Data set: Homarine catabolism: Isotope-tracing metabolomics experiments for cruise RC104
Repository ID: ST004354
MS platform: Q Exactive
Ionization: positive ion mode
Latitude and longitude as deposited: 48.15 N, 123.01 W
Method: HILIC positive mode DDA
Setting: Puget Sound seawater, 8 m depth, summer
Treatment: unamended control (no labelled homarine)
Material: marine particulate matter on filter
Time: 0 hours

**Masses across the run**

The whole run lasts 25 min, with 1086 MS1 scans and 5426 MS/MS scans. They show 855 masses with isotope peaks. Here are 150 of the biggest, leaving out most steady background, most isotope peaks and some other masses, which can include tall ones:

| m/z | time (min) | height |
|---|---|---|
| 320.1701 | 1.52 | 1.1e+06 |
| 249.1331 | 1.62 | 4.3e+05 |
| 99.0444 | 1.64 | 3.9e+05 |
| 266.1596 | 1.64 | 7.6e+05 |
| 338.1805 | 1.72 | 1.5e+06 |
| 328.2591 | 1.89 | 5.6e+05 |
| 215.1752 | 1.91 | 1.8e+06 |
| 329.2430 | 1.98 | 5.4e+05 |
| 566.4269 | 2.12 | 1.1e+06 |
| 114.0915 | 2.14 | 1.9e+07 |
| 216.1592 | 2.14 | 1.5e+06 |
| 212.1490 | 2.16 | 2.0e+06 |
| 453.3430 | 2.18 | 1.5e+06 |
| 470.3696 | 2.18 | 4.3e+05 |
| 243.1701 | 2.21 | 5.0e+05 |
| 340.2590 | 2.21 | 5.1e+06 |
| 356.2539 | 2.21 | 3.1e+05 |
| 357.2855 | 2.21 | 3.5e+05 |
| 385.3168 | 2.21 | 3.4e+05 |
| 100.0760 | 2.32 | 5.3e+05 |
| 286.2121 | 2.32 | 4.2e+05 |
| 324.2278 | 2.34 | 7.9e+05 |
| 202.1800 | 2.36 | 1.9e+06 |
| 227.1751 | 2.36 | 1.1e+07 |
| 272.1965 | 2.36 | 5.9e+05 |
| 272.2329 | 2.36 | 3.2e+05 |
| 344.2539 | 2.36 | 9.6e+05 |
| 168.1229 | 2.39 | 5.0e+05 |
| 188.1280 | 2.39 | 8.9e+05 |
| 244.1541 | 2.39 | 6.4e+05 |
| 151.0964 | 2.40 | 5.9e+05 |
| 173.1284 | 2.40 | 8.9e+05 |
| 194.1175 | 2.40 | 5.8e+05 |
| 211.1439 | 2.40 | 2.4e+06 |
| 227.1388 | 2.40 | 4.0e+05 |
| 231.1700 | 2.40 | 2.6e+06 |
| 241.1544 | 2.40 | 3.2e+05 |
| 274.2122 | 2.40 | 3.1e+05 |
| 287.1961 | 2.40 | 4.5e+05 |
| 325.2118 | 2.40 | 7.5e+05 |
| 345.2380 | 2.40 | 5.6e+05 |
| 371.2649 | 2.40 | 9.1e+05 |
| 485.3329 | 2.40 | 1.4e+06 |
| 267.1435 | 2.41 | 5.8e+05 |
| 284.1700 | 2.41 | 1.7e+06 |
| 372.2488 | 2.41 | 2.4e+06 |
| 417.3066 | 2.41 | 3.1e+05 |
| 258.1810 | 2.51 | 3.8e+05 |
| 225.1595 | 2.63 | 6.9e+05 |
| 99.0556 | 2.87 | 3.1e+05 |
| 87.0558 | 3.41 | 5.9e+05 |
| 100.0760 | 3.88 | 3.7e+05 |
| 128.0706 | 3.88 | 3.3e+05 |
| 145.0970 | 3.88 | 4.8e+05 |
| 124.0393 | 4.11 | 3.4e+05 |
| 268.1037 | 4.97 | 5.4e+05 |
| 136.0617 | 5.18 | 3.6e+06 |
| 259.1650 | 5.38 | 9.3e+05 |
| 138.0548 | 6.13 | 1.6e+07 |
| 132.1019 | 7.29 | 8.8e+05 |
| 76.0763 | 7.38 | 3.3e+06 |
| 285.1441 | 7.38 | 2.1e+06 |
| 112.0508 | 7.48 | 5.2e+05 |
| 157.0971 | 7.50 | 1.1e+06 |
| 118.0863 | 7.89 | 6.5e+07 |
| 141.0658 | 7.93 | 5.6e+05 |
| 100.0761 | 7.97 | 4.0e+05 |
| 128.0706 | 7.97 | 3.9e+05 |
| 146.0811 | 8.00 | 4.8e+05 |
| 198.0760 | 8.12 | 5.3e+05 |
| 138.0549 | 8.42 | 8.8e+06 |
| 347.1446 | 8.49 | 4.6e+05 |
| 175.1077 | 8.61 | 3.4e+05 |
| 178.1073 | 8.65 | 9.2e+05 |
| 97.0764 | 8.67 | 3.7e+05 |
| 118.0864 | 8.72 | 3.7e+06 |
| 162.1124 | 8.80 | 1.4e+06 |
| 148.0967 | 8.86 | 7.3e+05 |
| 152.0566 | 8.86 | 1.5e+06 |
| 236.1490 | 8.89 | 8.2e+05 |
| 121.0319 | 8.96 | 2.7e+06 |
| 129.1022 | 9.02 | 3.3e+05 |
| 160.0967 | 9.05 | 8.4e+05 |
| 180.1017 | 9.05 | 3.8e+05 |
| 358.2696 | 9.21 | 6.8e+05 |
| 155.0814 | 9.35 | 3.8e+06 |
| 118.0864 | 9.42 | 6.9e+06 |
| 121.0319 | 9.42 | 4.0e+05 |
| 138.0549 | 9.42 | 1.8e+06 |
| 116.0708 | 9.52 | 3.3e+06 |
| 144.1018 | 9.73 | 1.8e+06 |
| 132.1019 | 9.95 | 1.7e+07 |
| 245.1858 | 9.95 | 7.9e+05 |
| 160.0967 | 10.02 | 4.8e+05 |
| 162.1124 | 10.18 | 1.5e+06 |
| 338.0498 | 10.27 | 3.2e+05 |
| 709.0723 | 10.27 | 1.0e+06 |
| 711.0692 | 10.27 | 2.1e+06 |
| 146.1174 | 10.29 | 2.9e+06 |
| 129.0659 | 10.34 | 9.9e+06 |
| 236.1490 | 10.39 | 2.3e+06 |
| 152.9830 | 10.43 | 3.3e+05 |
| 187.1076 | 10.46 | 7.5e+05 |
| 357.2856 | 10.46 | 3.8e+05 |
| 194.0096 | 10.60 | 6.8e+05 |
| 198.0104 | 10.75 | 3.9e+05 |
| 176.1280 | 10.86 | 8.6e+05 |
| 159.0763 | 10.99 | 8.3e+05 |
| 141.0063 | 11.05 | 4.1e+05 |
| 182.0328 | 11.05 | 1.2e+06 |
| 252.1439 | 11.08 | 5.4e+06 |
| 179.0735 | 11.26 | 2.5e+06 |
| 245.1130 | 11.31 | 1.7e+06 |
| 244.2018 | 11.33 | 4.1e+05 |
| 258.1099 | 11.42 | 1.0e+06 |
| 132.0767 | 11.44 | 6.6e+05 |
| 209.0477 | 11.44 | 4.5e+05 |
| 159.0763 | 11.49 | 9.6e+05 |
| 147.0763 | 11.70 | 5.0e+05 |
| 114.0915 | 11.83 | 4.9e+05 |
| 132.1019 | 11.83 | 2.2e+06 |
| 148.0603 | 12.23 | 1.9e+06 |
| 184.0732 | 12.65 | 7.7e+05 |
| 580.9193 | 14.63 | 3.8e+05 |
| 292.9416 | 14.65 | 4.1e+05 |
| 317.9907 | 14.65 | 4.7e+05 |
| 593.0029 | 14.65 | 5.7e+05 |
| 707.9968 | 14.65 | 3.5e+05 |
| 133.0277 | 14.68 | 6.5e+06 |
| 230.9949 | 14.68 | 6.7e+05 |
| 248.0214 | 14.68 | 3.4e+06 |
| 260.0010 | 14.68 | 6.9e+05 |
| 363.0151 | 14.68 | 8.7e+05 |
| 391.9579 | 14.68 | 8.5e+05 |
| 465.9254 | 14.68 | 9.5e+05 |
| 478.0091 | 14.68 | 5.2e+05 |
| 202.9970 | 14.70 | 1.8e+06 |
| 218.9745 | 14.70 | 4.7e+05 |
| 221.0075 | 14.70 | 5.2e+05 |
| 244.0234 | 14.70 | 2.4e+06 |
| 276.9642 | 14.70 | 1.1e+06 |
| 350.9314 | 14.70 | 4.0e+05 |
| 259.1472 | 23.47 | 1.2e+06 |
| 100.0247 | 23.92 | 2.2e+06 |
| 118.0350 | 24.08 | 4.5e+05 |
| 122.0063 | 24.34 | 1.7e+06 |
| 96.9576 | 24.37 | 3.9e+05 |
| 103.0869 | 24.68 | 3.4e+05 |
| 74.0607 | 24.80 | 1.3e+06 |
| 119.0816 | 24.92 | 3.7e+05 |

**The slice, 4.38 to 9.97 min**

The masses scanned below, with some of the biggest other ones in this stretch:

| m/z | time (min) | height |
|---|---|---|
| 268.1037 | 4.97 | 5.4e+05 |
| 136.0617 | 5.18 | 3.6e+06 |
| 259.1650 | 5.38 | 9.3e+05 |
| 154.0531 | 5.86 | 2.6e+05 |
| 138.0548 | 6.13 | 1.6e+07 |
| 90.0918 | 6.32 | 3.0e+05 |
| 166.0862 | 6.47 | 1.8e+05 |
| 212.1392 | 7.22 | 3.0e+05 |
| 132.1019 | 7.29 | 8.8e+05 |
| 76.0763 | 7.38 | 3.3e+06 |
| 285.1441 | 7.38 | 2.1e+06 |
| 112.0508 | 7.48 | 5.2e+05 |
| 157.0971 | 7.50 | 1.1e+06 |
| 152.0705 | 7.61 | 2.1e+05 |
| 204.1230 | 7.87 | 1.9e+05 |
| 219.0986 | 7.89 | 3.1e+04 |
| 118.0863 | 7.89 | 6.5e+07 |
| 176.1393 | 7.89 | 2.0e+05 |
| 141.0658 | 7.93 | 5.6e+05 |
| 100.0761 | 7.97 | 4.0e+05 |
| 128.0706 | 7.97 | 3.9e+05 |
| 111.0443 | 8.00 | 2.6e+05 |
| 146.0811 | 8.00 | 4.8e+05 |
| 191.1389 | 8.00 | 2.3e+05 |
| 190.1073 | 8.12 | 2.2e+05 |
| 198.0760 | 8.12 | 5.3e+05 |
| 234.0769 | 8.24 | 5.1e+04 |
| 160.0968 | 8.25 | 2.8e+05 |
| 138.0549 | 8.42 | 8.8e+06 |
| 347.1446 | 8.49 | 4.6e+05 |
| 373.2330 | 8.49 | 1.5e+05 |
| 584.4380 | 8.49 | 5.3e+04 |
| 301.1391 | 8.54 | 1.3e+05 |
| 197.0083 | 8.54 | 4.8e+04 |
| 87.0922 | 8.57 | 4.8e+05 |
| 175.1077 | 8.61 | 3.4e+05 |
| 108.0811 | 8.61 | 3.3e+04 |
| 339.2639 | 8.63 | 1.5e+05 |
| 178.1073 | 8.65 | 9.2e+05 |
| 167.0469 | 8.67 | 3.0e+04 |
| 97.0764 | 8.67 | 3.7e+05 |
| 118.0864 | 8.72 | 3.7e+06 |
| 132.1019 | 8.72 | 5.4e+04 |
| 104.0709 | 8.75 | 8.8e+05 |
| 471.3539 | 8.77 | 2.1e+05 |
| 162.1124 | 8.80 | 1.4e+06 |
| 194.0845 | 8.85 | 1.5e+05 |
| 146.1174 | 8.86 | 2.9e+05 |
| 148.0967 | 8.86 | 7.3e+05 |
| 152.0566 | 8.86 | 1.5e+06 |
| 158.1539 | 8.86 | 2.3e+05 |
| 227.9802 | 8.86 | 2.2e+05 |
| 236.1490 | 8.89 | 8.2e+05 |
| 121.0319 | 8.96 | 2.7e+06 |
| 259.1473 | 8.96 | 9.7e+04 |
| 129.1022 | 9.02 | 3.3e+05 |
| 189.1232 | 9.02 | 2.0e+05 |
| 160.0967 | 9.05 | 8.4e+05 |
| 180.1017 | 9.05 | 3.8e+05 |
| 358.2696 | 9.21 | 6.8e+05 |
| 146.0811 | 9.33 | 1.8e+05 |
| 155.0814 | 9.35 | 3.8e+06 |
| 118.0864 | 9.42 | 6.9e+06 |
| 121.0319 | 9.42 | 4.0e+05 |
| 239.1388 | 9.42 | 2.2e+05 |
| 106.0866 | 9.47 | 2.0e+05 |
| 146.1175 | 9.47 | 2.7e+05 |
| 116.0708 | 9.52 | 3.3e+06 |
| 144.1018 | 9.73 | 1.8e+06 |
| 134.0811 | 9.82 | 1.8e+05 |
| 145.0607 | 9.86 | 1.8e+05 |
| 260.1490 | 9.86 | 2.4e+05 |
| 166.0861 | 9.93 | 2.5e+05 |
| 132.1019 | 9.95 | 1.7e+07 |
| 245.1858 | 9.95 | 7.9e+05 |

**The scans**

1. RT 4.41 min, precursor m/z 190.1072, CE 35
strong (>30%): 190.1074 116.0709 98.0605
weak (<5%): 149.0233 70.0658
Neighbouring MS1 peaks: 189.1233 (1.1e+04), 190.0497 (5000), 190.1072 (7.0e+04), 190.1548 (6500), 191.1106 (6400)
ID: Composition C8H16NO4+; not identified further. Confidence 1.00. Class: Carboxylic acids and derivatives.
Peak assignments: 190.1074 precursor; 116.0709 C5H10NO2+; 98.0605 C5H8NO+

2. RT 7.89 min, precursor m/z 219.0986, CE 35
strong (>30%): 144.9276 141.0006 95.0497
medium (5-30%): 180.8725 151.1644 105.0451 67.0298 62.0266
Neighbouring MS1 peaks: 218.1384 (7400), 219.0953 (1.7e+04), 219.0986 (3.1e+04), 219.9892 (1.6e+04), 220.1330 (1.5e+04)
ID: By mass alone: 95.0497 C6H7O+.

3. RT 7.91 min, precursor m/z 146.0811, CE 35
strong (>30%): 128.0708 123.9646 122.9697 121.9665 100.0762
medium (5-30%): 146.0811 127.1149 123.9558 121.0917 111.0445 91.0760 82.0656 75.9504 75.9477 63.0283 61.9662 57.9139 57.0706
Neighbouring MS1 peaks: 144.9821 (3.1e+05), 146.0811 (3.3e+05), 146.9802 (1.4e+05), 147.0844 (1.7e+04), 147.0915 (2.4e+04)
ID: Composition C6H12NO3+; not identified further. Confidence 0.99.
Peak assignments: 146.0811 precursor; 128.0708 C6H10NO2+; 111.0445 C6H7O2+; 100.0762 C5H10NO+; 91.0760 C4H11O2+; 82.0656 C5H8N+; 57.0706 C4H9+

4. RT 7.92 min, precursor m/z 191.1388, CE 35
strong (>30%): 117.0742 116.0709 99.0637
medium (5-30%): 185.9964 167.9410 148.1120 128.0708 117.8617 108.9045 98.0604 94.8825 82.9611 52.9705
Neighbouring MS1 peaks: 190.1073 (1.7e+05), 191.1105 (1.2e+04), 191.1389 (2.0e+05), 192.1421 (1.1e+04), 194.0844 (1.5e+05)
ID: Composition C8H19N2O3+; not identified further. This ion alone may not settle the call. Much of the strong signal is not assigned to this ion.

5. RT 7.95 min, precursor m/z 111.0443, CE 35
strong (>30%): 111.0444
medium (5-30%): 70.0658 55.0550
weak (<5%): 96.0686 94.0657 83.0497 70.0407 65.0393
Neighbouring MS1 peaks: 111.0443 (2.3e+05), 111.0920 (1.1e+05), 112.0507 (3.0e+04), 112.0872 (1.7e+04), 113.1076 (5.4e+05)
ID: Comes out with scan 3, whose fragments include this mass, so it may be a piece formed before the scan. Going by this scan only: Neutral losses: CO to 83.0497, CH2O2 to 65.0393. By mass alone: 83.0497 C5H7O+.

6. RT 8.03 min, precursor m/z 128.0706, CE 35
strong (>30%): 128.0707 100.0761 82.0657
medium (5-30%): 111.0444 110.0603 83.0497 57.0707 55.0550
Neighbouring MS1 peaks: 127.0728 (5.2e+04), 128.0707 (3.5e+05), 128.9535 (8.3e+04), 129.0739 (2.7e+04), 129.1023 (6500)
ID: Appears at about the same time as scan 3, whose fragments include this mass, so it may be a piece broken off in the ion source. From this scan alone: Composition C6H10NO2+; not identified further. Confidence 0.98.
Peak assignments: 128.0707 precursor; 111.0444 C6H7O2+; 110.0603 C6H8NO+; 100.0761 C5H10NO+; 83.0497 C5H7O+; 82.0657 C5H8N+; 57.0707 C4H9+; 55.0550 C4H7+

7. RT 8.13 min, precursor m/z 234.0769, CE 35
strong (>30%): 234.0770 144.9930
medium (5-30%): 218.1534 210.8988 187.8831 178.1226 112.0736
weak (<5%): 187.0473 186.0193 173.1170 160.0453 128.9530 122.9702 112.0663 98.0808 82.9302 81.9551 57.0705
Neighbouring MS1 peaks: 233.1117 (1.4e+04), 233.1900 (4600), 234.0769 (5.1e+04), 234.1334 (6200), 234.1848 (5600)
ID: Composition C7H17NNaO4S+; not identified further. This ion alone may not settle the call. Confidence 0.98.
Peak assignments: 234.0770 precursor; 144.9930 C3H6NaO3S+; 112.0736 C4H11NNaO+

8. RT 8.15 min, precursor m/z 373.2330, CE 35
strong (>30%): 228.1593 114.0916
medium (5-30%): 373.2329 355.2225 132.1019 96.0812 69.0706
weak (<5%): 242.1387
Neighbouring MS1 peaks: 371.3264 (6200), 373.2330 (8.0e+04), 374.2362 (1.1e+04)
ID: C18H33N2O6+; most likely C18H32N2O6 as [M+H]+. No structure assigned. Confidence 1.00.
Peak assignments: 373.2329 precursor; 242.1387 C12H20NO4+; 228.1593 C12H22NO3+; 132.1019 C6H14NO2+; 114.0916 C6H12NO+; 96.0812 C6H10N+; 69.0706 C5H9+
Ranked candidates for C18H32N2O6 [M+H]+: O=C(O)CCCCCNC(=O)CCCCCNC(=O)CCCCC(=O)O (in silico) (0.16); O=C(O)CCCCCNC(=O)CCCCC(=O)NCCCCCC(=O)O (0.05); none of these (0.79)

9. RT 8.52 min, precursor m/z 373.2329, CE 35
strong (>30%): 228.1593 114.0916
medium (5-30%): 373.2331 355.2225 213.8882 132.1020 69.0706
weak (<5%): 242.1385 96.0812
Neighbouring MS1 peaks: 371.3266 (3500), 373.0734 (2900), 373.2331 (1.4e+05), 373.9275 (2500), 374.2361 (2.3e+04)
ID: Composition C18H33N2O6+; not identified further. Confidence 1.00.
Peak assignments: 373.2331 precursor; 242.1385 C12H20NO4+; 228.1593 C12H22NO3+; 132.1020 C6H14NO2+; 114.0916 C6H12NO+; 96.0812 C6H10N+; 69.0706 C5H9+

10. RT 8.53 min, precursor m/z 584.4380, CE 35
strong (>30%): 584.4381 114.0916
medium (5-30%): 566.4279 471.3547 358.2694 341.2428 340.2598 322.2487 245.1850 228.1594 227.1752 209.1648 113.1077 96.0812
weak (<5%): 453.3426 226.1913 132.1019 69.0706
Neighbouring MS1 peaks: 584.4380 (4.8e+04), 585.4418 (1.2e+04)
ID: [M+H]+ of C30H57N5O6, probably NCCCCCC(=O)NCCCCCC(=O)NCCCCCC(=O)NCCCCCC(=O)NCCCCCC(=O)O. Confidence 0.80. Class: Fatty Acyls.
Peak assignments: 584.4381 precursor; 566.4279 C30H56N5O5+; 471.3547 C24H47N4O5+ (piece *NCCCCCC(=O)NCCCCCC(=O)NCCCCCC(=O)NCCCCCC(=O)O); 341.2428 C16H31N5O3+•; 340.2598 C18H34N3O3+ (piece *C(=O)CCCCCNC(=O)CCCCCNC(=O)CCCCCN); 228.1594 C12H22NO3+ (piece *CCCCCC(=O)NCCCCCC(=O)O); 227.1752 C12H23N2O2+ (piece *C(=O)CCCCCNC(=O)CCCCCN); 226.1913 C12H24N3O+; 209.1648 C12H21N2O+; 132.1019 C6H14NO2+ (piece *NCCCCCC(=O)O); 114.0916 C6H12NO+ (piece *C(=O)CCCCCN); 113.1077 C6H13N2+; 96.0812 C6H10N+; 69.0706 C5H9+
Ranked candidates for C30H57N5O6 [M+H]+: NCCCCCC(=O)NCCCCCC(=O)NCCCCCC(=O)NCCCCCC(=O)NCCCCCC(=O)O (0.80); none of these (0.20)

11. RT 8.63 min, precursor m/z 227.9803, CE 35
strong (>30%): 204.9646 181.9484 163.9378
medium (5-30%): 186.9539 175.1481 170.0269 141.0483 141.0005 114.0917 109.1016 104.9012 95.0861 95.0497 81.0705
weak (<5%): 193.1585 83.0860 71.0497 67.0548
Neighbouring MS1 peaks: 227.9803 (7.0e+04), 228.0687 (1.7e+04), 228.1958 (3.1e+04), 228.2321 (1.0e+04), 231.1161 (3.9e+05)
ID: Not annotated.

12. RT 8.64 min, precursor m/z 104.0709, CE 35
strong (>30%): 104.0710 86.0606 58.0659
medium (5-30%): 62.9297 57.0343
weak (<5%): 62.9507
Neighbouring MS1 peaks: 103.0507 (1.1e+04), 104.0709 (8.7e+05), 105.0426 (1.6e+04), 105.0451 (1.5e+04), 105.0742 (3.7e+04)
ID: [M+H]+ of C4H9NO2; a weak lead is 3-aminoisobutanoic acid, CC(CN)C(=O)O or something close to it. Confidence 0.57.
Peak assignments: 104.0710 precursor; 86.0606 C4H8NO+; 58.0659 C3H8N+; 57.0343 C3H5O+
Ranked candidates for C4H9NO2 [M+H]+: 3-aminoisobutanoic acid, CC(CN)C(=O)O (0.35); none of these (0.65)

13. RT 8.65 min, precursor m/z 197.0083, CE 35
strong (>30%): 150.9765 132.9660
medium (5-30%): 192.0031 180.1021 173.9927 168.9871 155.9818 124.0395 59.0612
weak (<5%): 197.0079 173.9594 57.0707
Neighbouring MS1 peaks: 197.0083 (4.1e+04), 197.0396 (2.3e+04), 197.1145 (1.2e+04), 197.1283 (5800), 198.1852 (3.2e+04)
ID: Reads as inorganic or metal-containing ion. Confidence 0.80. The spectrum may be mixed.

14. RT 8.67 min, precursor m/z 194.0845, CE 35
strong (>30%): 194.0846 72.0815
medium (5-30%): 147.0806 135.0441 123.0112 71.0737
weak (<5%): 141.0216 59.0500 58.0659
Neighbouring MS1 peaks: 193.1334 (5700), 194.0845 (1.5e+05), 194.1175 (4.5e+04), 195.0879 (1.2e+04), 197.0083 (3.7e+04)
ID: Best ion formula, uncertain: C7H16NO3S+. Confidence 0.77.
Peak assignments: 194.0846 precursor; 123.0112 C3H7O3S+; 72.0815 C4H10N+; 58.0659 C3H8N+

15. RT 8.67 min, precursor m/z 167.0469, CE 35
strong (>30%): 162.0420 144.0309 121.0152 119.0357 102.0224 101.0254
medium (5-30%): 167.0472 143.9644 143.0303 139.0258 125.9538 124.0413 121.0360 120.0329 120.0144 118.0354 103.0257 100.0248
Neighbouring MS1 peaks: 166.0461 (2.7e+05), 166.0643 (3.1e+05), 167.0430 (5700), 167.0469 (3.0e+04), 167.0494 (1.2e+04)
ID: Best ion formula, uncertain: C7H12KO2+. This ion alone may not settle the call. Much of the strong signal is not assigned to this ion. The spectrum may be mixed.

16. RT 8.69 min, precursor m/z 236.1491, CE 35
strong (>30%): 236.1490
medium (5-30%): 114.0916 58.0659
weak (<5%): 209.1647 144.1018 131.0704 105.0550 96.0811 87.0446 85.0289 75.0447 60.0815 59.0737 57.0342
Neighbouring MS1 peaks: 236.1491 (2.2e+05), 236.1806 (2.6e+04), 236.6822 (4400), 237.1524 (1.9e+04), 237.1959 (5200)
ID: [M+H]+ of C10H21NO5, probably C[N+](C)(C)C(CCOCC(O)CO)C(=O)[O-]. Confidence 0.74. Class: Carboxylic acids and derivatives.
Peak assignments: 236.1490 precursor; 144.1018 C7H14NO2+ (piece *CCC(C(=O)[O-])[N+](C)(C)C); 131.0704 C6H11O3+; 114.0916 C6H12NO+; 105.0550 C4H9O3+ (piece *COCC(O)CO); 96.0811 C6H10N+; 87.0446 C4H7O2+; 85.0289 C4H5O2+; 75.0447 C3H7O2+; 60.0815 C3H10N+ protonated trimethylamine; 58.0659 C3H8N+; 57.0342 C3H5O+
Ranked candidates for C10H21NO5 [M+H]+: C[N+](C)(C)C(CCOCC(O)CO)C(=O)[O-] (0.74); none of these (0.26)

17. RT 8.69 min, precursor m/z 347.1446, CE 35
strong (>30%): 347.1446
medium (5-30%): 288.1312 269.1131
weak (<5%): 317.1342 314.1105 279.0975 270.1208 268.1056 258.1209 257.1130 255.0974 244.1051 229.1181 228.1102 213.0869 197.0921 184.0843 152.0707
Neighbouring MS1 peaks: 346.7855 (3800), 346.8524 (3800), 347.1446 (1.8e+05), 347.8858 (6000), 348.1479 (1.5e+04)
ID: C14H23N2O8+; most likely C14H22N2O8 as [M+H]+. No structure assigned. Confidence 0.99. Class: Carboxylic acids and derivatives.
Peak assignments: 347.1446 precursor; 317.1342 C13H21N2O7+; 279.0975 C13H15N2O5+; 270.1208 C12H18N2O5+•; 269.1131 C12H17N2O5+; 268.1056 C12H16N2O5+•; 258.1209 C11H18N2O5+•; 257.1130 C11H17N2O5+; 255.0974 C11H15N2O5+; 244.1051 C10H16N2O5+•; 229.1181 C10H17N2O4+; 228.1102 C10H16N2O4+•; 213.0869 C9H13N2O4+; 197.0921 C9H13N2O3+; 184.0843 C8H12N2O3+•; 152.0707 C8H10NO2+
Ranked candidates for C14H22N2O8 [M+H]+: Porphyra-334, COC1=C(NC(C(=O)O)C(C)O)CC(O)(CO)CC1=NCC(=O)O (0.12); none of these (0.88)

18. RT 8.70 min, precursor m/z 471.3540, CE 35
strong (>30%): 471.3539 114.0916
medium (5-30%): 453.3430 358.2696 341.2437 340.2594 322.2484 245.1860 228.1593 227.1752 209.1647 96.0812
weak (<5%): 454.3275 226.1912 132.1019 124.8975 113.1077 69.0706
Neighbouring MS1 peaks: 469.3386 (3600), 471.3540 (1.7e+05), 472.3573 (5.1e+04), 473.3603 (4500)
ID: Composition C24H47N4O5+; not identified further. Confidence 1.00. Class: Fatty Acyls.
Peak assignments: 471.3539 precursor; 454.3275 C24H44N3O5+; 341.2437 C18H33N2O4+; 340.2594 C18H34N3O3+; 245.1860 C12H25N2O3+; 228.1593 C12H22NO3+; 227.1752 C12H23N2O2+; 226.1912 C12H24N3O+; 209.1647 C12H21N2O+; 132.1019 C6H14NO2+; 114.0916 C6H12NO+; 113.1077 C6H13N2+; 96.0812 C6H10N+; 69.0706 C5H9+

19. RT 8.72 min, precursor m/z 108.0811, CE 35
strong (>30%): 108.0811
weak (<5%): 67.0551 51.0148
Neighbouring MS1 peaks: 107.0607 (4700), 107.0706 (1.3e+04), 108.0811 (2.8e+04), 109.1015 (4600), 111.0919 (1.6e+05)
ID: Best ion formula, uncertain: C7H10N+. Possibly formed in the source. Confidence 0.84.
Peak assignments: 108.0811 precursor; 67.0551 C5H7+

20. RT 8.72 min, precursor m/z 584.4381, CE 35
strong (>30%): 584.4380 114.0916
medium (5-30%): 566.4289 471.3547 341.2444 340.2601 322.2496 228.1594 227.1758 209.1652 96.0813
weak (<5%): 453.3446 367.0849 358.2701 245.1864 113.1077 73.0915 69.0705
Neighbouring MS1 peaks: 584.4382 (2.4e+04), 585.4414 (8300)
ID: [M+H]+ of C30H57N5O6, probably NCCCCCC(=O)NCCCCCC(=O)NCCCCCC(=O)NCCCCCC(=O)NCCCCCC(=O)O. Confidence 0.78. Class: Fatty Acyls.
Peak assignments: 584.4380 precursor; 566.4289 C30H56N5O5+; 471.3547 C24H47N4O5+ (piece *NCCCCCC(=O)NCCCCCC(=O)NCCCCCC(=O)NCCCCCC(=O)O); 453.3446 C24H45N4O4+ (piece *C(=O)CCCCCNC(=O)CCCCCNC(=O)CCCCCNC(=O)CCCCCN); 358.2701 C18H36N3O4+ (piece *NCCCCCC(=O)NCCCCCC(=O)NCCCCCC(=O)O); 341.2444 C18H33N2O4+ (piece *CCCCCC(=O)NCCCCCC(=O)NCCCCCC(=O)O); 340.2601 C18H34N3O3+ (piece *C(=O)CCCCCNC(=O)CCCCCNC(=O)CCCCCN); 322.2496 C18H32N3O2+; 245.1864 C12H25N2O3+ (piece *NCCCCCC(=O)NCCCCCC(=O)O); 228.1594 C12H22NO3+ (piece *CCCCCC(=O)NCCCCCC(=O)O); 227.1758 C12H23N2O2+ (piece *C(=O)CCCCCNC(=O)CCCCCN); 209.1652 C12H21N2O+; 114.0916 C6H12NO+ (piece *C(=O)CCCCCN); 113.1077 C6H13N2+; 96.0813 C6H10N+; 69.0705 C5H9+
Ranked candidates for C30H57N5O6 [M+H]+: NCCCCCC(=O)NCCCCCC(=O)NCCCCCC(=O)NCCCCCC(=O)NCCCCCC(=O)O (0.78); none of these (0.22)

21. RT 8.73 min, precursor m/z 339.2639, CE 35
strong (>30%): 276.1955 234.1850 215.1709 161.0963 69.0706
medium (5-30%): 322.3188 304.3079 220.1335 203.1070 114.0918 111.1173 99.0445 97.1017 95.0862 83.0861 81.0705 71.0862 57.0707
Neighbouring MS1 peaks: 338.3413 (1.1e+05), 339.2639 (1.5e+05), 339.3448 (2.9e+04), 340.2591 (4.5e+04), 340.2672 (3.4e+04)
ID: By mass alone: 114.0918 C6H12NO+, 111.1173 C8H15+, 99.0445 C5H7O2+, 97.1017 C7H13+, 95.0862 C7H11+, 83.0861 C6H11+, 81.0705 C6H9+, 71.0862 C5H11+, 69.0706 C5H9+.

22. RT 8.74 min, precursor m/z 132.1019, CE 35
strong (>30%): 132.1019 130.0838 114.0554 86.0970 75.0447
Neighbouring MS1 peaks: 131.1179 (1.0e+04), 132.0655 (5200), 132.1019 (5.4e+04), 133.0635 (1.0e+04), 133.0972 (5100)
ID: C6H14NO2+; most likely C6H13NO2 as [M+H]+. No structure assigned. Confidence 0.78. Class: Carboxylic acids and derivatives.
Peak assignments: 132.1019 precursor; 86.0970 C5H12N+; 75.0447 C3H7O2+
Ranked candidates for C6H13NO2 [M+H]+: Leucine, CC(C)CC(N)C(=O)O (0.17); [(1S)-1-aminopropyl] propanoate, CCC(=O)OC(N)CC (0.04); 4,4-dimethoxybutan-1-imine, COC(CCC=N)OC (0.03); none of these (0.76)

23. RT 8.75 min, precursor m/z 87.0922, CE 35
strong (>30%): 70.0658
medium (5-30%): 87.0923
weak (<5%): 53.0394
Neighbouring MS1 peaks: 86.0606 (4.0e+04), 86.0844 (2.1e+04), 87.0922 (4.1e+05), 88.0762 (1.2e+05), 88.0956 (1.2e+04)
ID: C4H11N2+; most likely C4H10N2 as [M+H]+. No structure assigned. Confidence 0.85.
Peak assignments: 87.0923 precursor; 70.0658 C4H8N+
Ranked candidates for C4H10N2 [M+H]+: 2-methylprop-1-ene-1,1-diamine, CC(C)=C(N)N (0.11); 1-imino-2-methylpropan-2-amine, CC(C)(N)C=N (0.04); but-3-ene-1,1-diamine, C=CCC(N)N (0.04); 2-(methylideneamino)propan-2-amine, C=NC(C)(C)N (0.04); pyrrolidin-3-amine, NC1CCNC1 (0.03); none of these (0.74)

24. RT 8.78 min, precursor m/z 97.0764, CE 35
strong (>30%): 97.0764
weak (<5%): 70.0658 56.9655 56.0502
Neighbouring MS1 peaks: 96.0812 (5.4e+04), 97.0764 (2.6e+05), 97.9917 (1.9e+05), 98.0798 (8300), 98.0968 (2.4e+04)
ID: Best ion formula, uncertain: C5H9N2+. Confidence 0.59.
Peak assignments: 97.0764 precursor; 70.0658 C4H8N+; 56.0502 C3H6N+

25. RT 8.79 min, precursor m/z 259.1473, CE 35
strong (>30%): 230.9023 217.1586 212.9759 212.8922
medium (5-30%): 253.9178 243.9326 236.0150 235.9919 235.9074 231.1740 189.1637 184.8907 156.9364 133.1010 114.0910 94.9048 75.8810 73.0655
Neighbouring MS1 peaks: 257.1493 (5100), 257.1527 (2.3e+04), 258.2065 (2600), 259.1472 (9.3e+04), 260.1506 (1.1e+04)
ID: By mass alone: 133.1010 C10H13+, 73.0655 C4H9O+.

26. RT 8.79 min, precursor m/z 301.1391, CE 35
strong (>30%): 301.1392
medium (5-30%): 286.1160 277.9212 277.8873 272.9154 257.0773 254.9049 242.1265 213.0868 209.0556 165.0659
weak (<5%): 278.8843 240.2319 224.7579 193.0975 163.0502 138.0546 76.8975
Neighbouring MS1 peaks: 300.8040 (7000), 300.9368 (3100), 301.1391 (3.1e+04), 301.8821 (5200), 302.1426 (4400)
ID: C13H21N2O6+; most likely C13H20N2O6 as [M+H]+. No structure assigned.

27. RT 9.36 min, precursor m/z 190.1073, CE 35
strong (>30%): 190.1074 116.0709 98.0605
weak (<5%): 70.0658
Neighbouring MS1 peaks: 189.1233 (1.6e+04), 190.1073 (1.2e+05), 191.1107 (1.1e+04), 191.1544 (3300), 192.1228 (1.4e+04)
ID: Composition C8H16NO4+; not identified further. Confidence 1.00. Class: Carboxylic acids and derivatives.
Peak assignments: 190.1074 precursor; 116.0709 C5H10NO2+; 98.0605 C5H8NO+; 70.0658 C4H8N+

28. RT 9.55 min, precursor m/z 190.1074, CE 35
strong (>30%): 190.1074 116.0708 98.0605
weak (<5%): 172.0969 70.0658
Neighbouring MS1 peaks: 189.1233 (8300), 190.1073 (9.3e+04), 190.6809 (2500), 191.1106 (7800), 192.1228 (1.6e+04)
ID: Composition C8H16NO4+; not identified further. Confidence 1.00. Class: Carboxylic acids and derivatives.
Peak assignments: 190.1074 precursor; 116.0708 C5H10NO2+; 98.0605 C5H8NO+

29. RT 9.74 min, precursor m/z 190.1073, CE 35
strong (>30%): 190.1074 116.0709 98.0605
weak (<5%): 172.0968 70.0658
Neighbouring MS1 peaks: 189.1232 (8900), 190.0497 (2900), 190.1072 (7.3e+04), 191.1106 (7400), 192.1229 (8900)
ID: Composition C8H16NO4+; not identified further. Confidence 1.00. Class: Carboxylic acids and derivatives.
Peak assignments: 190.1074 precursor; 116.0709 C5H10NO2+; 98.0605 C5H8NO+

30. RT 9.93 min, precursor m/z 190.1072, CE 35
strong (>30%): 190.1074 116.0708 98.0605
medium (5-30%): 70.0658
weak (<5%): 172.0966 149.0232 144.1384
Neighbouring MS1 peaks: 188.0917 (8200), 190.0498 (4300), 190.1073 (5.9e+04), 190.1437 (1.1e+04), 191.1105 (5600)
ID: Composition C8H16NO4+; not identified further. Confidence 1.00. Class: Carboxylic acids and derivatives.
Peak assignments: 190.1074 precursor; 116.0708 C5H10NO2+; 98.0605 C5H8NO+; 70.0658 C4H8N+

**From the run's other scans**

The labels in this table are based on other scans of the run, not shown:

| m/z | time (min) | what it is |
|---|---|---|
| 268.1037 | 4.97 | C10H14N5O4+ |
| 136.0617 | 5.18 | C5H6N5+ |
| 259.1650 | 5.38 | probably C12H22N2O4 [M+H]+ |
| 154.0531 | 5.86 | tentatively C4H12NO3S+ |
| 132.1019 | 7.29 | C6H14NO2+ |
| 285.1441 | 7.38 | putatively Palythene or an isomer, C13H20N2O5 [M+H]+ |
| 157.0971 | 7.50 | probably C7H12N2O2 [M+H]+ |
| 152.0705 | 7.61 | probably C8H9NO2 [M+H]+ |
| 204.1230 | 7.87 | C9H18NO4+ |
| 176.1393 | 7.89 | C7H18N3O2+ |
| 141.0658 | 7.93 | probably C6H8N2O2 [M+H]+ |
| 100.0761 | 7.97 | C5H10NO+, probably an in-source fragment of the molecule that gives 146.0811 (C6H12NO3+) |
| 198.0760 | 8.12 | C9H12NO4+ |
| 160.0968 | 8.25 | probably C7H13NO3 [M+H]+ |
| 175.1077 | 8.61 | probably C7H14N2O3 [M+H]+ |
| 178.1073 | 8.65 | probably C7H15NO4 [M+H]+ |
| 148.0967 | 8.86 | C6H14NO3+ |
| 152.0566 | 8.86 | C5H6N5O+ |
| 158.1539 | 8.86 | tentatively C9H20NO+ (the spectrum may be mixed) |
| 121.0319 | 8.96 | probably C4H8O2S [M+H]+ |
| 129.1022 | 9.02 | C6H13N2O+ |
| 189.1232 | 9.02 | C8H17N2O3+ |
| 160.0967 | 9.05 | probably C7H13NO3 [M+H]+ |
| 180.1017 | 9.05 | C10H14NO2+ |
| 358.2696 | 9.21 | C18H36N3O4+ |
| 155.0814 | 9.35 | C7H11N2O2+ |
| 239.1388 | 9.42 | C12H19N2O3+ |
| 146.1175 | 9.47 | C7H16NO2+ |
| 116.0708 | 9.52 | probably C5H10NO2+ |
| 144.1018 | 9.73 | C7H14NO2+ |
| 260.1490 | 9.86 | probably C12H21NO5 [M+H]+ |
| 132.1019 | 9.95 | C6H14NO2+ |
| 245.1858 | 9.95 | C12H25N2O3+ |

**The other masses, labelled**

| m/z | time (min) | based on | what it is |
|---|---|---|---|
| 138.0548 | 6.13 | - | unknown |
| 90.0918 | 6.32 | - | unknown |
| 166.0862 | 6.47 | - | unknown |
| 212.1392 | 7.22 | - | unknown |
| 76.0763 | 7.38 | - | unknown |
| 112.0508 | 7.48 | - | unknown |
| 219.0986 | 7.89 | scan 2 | unknown |
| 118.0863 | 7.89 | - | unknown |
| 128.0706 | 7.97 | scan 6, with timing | C6H10NO2+, probably an in-source fragment of the molecule that gives 146.0811 (C6H12NO3+) |
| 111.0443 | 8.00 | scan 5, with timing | probably an in-source fragment of the molecule that gives 146.0811 (C6H12NO3+) |
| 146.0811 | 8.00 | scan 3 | C6H12NO3+ |
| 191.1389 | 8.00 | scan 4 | probably C8H19N2O3+ (the spectrum may be mixed) |
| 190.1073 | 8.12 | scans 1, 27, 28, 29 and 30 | C8H16NO4+ |
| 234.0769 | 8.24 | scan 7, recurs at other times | probably C7H17NNaO4S+ (perhaps background, or a peak's tail) |
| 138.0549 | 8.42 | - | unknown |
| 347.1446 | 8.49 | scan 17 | probably C14H22N2O8 [M+H]+ |
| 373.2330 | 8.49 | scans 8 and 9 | probably C18H32N2O6 [M+H]+ |
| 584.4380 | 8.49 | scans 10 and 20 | likely NCCCCCC(=O)NCCCCCC(=O)NCCCCCC(=O)NCCCCCC(=O)NCCCCCC(=O)O, C30H57N5O6 [M+H]+, usually a lab contaminant |
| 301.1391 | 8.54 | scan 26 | probably C13H20N2O6 [M+H]+ |
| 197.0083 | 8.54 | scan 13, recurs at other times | probably an inorganic or metal-containing ion (perhaps background, or a peak's tail) |
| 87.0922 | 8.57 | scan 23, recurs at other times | probably C4H10N2 [M+H]+ (perhaps background, or a peak's tail) |
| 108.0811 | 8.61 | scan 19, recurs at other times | tentatively C7H10N+ (perhaps background, or a peak's tail) |
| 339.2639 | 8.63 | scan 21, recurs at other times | unknown (perhaps background, or a peak's tail) |
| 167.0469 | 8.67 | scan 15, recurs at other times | tentatively C7H12KO2+ (the spectrum may be mixed) (perhaps background, or a peak's tail) |
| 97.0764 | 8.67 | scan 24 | tentatively C5H9N2+ |
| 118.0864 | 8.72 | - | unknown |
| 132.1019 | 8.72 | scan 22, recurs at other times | probably C6H13NO2 [M+H]+ (perhaps background, or a peak's tail) |
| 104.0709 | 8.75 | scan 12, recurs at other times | tentatively 3-aminoisobutanoic acid or an isomer, C4H9NO2 [M+H]+ (perhaps background, or a peak's tail) |
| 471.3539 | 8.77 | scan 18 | C24H47N4O5+ |
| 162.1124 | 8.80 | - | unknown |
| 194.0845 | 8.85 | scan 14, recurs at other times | tentatively C7H16NO3S+ (perhaps background, or a peak's tail) |
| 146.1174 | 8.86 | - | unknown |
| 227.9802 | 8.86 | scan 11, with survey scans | probably an isotope peak of 225.9823 |
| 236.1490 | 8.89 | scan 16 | likely C[N+](C)(C)C(CCOCC(O)CO)C(=O)[O-], C10H21NO5 [M+H]+ |
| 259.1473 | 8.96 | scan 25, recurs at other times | unknown (perhaps background, or a peak's tail) |
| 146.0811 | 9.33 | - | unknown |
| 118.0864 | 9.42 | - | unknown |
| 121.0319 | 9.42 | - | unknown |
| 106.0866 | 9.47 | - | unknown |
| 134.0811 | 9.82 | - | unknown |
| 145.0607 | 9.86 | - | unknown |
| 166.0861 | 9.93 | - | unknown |